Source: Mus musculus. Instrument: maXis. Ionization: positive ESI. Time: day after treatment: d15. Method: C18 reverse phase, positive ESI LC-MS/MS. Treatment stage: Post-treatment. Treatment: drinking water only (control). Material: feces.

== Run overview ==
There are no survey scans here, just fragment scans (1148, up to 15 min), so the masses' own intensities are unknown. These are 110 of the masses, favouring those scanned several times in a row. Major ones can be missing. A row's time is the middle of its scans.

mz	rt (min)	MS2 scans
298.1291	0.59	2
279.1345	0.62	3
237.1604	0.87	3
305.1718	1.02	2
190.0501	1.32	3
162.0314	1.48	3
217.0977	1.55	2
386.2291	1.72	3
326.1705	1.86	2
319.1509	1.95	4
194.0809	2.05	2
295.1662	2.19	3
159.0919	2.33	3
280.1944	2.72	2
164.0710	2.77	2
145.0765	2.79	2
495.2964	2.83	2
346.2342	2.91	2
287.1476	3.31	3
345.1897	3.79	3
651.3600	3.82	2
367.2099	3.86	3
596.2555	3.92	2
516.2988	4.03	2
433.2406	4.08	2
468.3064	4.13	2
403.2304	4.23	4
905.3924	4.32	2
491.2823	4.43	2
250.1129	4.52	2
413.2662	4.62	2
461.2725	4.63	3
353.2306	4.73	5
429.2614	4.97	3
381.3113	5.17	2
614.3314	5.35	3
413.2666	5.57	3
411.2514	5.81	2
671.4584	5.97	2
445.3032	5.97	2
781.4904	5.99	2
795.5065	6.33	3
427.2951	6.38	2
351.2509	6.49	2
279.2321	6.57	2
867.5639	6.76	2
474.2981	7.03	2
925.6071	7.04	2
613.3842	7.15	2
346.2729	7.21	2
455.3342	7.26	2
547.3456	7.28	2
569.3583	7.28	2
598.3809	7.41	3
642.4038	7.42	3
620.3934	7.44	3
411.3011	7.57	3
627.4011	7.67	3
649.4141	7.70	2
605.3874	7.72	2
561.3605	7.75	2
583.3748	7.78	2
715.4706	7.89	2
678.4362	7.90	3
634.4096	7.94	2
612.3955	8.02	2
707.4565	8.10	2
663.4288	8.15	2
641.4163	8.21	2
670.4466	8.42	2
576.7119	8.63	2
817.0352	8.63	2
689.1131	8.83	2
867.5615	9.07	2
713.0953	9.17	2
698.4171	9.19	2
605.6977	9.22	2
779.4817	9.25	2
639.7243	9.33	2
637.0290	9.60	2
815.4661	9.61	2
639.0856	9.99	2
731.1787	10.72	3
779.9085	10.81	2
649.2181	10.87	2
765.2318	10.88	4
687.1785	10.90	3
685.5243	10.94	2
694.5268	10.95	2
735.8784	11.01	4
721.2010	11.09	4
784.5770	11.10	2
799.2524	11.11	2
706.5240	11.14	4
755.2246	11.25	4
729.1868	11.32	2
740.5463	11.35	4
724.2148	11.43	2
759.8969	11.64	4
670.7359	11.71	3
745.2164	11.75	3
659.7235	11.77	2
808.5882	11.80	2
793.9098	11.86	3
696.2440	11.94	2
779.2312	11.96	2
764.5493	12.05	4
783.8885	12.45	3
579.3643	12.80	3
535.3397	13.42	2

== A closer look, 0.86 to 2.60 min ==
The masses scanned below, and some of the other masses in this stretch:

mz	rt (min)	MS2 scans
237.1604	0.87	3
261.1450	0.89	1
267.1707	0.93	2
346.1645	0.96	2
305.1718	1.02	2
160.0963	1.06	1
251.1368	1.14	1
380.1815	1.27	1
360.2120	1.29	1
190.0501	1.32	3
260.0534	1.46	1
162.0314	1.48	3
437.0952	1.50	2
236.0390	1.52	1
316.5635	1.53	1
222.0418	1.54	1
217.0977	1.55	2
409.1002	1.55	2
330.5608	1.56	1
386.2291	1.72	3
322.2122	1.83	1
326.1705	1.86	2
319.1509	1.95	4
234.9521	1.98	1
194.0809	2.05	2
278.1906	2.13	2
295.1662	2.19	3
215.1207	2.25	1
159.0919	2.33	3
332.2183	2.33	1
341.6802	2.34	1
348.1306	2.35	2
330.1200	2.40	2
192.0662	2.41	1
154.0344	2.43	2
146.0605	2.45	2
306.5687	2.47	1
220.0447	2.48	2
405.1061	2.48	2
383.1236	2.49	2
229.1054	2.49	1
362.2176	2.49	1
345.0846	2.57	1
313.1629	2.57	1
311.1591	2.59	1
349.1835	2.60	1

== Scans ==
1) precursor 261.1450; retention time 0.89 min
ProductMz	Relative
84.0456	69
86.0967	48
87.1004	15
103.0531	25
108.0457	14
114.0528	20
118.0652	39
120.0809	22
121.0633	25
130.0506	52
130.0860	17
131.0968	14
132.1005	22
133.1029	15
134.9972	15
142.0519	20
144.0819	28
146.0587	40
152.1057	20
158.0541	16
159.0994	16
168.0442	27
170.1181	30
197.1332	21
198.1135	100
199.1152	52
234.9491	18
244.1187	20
[M+H]+ of C11H20N2O5; a weak lead is gamma-Glutamylleucine, CC(C)CC(NC(=O)CCC(N)C(=O)O)C(=O)O or something close to it. Likely class: Carboxylic acids and derivatives.
Peak assignments:
m/z 244.1187 C11H18NO5+ loss of NH3
m/z 198.1135 C10H16NO3+ loss of CH5NO2
m/z 170.1181 C9H16NO2+ loss of C2H5NO3
m/z 152.1057 C9H14NO+
m/z 146.0587 C9H8NO+
m/z 144.0819 C10H10N+
m/z 130.0860 C6H12NO2+
m/z 130.0506 C5H8NO3+
m/z 120.0809 C8H10N+
m/z 118.0652 C8H8N+
m/z 103.0531 C8H7+
m/z 86.0967 C5H12N+
m/z 84.0456 C4H6NO+

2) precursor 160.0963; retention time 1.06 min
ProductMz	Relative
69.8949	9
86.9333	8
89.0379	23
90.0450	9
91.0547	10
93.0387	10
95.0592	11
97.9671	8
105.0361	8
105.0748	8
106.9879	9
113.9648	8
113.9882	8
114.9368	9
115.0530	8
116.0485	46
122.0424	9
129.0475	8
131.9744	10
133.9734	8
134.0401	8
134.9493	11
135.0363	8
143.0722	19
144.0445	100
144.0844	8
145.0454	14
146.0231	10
Ion formula probably C7H14NO3+. Some main peaks are unassigned, so the spectrum may be mixed.

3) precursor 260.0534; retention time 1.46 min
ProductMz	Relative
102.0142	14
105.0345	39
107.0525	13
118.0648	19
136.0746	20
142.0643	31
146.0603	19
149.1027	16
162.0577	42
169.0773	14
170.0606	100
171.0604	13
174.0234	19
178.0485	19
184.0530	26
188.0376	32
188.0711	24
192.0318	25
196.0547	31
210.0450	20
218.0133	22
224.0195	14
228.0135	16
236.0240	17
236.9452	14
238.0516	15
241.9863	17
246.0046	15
By mass alone: 118.0648 C8H8N+.

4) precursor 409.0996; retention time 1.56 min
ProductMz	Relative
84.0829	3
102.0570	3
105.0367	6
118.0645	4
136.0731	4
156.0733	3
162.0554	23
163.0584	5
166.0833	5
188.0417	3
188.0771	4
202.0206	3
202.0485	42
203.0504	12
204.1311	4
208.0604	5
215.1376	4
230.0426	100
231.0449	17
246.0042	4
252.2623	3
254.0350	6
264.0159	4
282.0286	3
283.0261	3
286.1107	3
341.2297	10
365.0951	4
Tentative formulas, best first: C19H19F2N2O4S+, score 0.15.

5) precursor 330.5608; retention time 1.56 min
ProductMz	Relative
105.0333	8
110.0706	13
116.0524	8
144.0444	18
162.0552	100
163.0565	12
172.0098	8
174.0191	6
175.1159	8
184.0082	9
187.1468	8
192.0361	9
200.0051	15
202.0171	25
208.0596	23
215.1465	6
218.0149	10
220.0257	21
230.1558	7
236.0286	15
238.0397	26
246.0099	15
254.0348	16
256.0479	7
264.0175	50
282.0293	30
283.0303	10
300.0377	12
No confident match or formula.

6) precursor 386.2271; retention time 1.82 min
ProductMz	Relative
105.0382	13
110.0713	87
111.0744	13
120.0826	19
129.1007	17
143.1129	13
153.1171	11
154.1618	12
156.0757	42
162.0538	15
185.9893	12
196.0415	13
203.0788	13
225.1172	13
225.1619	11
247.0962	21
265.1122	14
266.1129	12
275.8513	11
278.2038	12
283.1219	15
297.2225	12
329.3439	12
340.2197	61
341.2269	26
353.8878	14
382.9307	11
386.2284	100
Mass differences fit CH2O2 to 340.2197.

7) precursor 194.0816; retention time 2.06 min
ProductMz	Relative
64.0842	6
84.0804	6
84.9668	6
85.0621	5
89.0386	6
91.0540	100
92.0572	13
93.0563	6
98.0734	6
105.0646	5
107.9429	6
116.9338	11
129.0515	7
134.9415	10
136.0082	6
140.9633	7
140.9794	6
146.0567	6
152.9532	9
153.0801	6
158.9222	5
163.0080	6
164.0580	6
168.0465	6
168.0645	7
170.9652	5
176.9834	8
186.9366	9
Ion formula probably C10H12NO3+.
Peak assignments:
m/z 168.0645 C8H10NO3+ loss of C2H2
m/z 91.0540 C7H7+
m/z 89.0386 C7H5+

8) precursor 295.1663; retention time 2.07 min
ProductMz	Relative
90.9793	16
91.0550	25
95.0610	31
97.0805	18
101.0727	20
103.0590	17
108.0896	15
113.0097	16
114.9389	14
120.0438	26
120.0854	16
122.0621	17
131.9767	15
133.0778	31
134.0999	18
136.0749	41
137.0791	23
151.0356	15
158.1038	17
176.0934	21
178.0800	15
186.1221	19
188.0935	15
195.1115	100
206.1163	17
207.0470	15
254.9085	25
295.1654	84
Composition C15H23N2O4+; not identified further. A better scan would help confirm this.

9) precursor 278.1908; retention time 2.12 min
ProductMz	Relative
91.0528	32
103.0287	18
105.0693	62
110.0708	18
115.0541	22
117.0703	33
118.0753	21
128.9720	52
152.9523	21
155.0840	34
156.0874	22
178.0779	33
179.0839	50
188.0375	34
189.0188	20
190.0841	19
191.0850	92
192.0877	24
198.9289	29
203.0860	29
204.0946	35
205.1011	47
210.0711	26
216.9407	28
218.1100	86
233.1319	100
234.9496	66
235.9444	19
Composition C20H24N+; not identified further. A better scan would help confirm this. Some main peaks are unassigned, so the spectrum may be mixed.

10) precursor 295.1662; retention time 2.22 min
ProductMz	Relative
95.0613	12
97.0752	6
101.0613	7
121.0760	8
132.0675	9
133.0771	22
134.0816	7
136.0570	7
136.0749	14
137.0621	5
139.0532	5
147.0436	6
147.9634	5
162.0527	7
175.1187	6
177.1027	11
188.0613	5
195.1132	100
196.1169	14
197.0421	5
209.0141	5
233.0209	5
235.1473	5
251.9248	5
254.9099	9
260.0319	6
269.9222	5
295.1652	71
C15H23N2O4+; most likely C15H22N2O4 as [M+H]+. No structure assigned. A better scan would help confirm this.
Peak assignments:
m/z 295.1652 precursor
m/z 195.1132 C10H15N2O2+
m/z 177.1027 C10H13N2O+
m/z 147.0436 C9H7O2+
m/z 139.0532 C11H7+
m/z 136.0749 C8H10NO+
m/z 133.0771 C8H9N2+
m/z 121.0760 C7H9N2+
m/z 97.0752 C5H9N2+
m/z 95.0613 C5H7N2+

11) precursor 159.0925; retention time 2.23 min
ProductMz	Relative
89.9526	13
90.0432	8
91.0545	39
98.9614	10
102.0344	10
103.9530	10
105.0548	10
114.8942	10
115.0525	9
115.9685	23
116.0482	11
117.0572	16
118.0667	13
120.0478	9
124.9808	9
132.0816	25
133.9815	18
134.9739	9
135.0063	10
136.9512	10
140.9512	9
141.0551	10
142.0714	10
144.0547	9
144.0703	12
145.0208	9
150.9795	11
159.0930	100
Ion formula probably C10H11N2+.

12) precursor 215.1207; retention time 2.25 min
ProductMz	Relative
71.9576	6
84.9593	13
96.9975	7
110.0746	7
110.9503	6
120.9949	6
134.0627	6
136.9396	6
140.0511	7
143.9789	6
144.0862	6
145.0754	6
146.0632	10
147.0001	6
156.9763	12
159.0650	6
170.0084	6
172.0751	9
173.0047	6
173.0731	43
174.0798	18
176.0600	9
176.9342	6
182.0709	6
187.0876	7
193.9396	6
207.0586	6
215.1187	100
Mass differences fit C3H6 to 173.0731.

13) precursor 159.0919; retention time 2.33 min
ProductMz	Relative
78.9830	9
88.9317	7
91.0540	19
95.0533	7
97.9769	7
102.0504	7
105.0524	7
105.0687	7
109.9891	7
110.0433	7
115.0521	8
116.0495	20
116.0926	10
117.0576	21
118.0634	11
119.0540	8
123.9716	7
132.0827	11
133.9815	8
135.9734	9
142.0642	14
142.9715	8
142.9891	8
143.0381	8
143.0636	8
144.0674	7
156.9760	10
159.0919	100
Ion formula probably C10H11N2+.

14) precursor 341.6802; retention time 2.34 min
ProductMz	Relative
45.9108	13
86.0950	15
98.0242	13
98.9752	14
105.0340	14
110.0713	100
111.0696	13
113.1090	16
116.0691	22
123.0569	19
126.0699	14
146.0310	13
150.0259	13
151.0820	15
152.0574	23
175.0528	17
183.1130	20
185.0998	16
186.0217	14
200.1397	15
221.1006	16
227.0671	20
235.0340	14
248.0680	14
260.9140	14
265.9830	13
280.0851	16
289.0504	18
By mass alone: 98.0242 C4H4NO2+.

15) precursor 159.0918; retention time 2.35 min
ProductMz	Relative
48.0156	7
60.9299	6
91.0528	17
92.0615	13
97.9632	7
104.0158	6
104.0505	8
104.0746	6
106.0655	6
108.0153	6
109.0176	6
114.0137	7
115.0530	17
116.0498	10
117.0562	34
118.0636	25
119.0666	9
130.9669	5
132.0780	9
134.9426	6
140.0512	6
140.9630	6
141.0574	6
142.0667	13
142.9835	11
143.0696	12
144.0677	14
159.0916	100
Composition C10H11N2+; not identified further.

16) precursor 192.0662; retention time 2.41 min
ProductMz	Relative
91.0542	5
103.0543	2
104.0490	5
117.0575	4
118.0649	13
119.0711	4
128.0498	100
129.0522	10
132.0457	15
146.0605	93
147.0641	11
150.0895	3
Level 2: (2-oxo-2,3-dihydro-1H-indol-3-yl)acetic acid | C10H9NO3 | [M+H]+ | O=C(O)CC1C(O)=Nc2ccccc21 The isomer 2-oxo-1,2,3,4-tetrahydroquinoline-4-carboxylic acid (O=C1CC(C(=O)O)c2ccccc2N1) fits about as well. Belongs to Organoheterocyclic compounds / Indoles and derivatives.
Peak assignments:
m/z 146.0605 C9H8NO+ loss of CH2O2
m/z 132.0457 C8H6NO+ loss of C2H4O2
m/z 128.0498 C9H6N+ loss of CH2O2 + H2O
m/z 118.0649 C8H8N+ loss of C2H2O3
m/z 104.0490 C7H6N+ loss of C3H4O3
m/z 91.0542 C7H7+

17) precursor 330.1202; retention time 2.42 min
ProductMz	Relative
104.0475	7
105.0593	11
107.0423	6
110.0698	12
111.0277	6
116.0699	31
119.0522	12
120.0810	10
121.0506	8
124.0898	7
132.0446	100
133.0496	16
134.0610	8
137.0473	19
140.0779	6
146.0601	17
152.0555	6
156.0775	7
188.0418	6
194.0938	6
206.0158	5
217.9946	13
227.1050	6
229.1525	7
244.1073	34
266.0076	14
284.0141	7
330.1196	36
Ion formula probably C15H16N5O4+. A better scan would help confirm this.
Peak assignments:
m/z 330.1196 precursor
m/z 244.1073 C13H14N3O2+ loss of C2H2N2O2
m/z 156.0775 C6H10N3O2+
m/z 152.0555 C5H6N5O+
m/z 146.0601 C9H8NO+
m/z 134.0610 C8H8NO+
m/z 132.0446 C8H6NO+
m/z 120.0810 C8H10N+
m/z 116.0699 C5H10NO2+

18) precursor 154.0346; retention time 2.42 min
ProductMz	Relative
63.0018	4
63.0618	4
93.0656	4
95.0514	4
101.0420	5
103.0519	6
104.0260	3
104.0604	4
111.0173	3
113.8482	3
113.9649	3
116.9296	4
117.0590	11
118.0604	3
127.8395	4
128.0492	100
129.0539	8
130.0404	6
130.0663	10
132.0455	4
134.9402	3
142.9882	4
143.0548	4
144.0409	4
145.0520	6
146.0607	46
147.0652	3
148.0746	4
No confident match or formula.

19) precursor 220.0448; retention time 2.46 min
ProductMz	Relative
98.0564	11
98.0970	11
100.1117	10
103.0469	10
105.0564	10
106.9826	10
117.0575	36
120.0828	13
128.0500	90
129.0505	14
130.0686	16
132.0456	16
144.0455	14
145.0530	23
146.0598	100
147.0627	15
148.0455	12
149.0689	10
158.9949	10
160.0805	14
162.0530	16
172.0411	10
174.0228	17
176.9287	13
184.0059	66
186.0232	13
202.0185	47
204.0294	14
Ion formula probably C11H10NO2S+. A better scan would help confirm this.

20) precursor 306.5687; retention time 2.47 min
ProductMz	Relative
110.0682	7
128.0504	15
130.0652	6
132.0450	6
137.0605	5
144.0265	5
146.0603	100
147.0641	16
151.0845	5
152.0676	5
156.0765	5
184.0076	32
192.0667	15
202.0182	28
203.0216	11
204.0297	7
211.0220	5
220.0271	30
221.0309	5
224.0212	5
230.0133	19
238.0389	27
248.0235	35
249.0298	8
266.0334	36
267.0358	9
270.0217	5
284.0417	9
Not annotated.

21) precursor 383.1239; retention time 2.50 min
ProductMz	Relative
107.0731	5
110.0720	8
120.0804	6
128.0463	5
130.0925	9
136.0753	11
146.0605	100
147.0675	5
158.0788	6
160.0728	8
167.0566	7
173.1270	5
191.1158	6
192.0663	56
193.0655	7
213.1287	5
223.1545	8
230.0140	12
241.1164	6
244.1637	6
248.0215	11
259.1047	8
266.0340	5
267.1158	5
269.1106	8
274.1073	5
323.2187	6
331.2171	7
Comes out with scan 16, and the two masses fit one molecule, C10H9NO3, as [M+H]+ there and [2M+H]+ here. That would make the ion C20H19N2O6+.
Peak assignments:
m/z 274.1073 C15H16NO4+
m/z 193.0655 C14H9O+
m/z 192.0663 C10H10NO3+
m/z 146.0605 C9H8NO+
m/z 136.0753 C8H10NO+
m/z 120.0804 C8H10N+

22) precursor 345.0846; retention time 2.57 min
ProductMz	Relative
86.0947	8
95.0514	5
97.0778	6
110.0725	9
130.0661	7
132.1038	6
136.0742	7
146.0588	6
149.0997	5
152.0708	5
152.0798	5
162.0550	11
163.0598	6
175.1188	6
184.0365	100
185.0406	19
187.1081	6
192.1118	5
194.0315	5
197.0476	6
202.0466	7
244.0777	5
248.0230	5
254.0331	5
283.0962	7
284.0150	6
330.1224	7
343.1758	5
By mass alone: 130.0661 C9H8N+. Tentative formulas, best first: C13H18N2O7P+, score 0.15.

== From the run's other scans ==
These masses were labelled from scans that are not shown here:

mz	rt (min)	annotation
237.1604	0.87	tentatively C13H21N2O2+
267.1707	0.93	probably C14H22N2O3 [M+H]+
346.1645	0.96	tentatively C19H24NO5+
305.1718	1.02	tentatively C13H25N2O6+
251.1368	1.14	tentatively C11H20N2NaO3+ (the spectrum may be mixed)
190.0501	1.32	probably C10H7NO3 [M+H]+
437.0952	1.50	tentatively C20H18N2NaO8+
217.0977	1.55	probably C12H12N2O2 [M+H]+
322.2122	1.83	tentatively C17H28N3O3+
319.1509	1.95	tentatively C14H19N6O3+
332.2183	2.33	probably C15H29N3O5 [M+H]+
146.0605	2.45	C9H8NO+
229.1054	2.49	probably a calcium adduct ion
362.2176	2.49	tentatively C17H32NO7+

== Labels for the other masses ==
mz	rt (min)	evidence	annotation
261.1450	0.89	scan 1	tentatively gamma-Glutamylleucine or an isomer, C11H20N2O5 [M+H]+
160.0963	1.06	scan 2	tentatively C7H14NO3+ (the spectrum may be mixed)
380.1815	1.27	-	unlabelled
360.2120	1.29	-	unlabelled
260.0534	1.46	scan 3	unlabelled
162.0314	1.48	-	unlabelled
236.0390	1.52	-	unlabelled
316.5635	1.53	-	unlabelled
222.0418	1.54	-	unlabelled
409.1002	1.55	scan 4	unlabelled
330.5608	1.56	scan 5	unlabelled
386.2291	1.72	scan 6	unlabelled
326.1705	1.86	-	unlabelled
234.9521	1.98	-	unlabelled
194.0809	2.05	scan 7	tentatively C10H12NO3+
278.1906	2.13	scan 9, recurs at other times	probably C20H24N+ (the spectrum may be mixed) (perhaps background, or a peak's tail)
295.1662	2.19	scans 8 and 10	probably C15H22N2O4 [M+H]+
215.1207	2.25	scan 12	unlabelled
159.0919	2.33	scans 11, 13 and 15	tentatively C10H11N2+
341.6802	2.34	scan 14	unlabelled
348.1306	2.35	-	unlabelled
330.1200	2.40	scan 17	tentatively C15H16N5O4+
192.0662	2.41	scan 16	putatively (2-oxo-2,3-dihydro-1H-indol-3-yl)acetic acid or an isomer, C10H9NO3 [M+H]+
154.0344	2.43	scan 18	unlabelled
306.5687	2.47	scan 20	unlabelled
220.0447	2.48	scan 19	tentatively C11H10NO2S+
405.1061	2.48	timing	probably [2M+Na]+ of the molecule that gives 192.0662 (putatively (2-oxo-2,3-dihydro-1H-indol-3-yl)acetic acid or an isomer)
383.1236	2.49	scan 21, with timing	probably [2M+H]+ of the molecule that gives 192.0662 (putatively (2-oxo-2,3-dihydro-1H-indol-3-yl)acetic acid or an isomer)
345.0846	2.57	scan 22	unlabelled
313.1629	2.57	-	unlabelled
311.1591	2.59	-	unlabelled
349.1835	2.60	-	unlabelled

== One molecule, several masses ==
- At 2.41 min, 3 masses probably come from one molecule, putatively (2-oxo-2,3-dihydro-1H-indol-3-yl)acetic acid or an isomer (C10H9NO3): 192.0662 [M+H]+, 383.1236 [2M+H]+ and 405.1061 [2M+Na]+.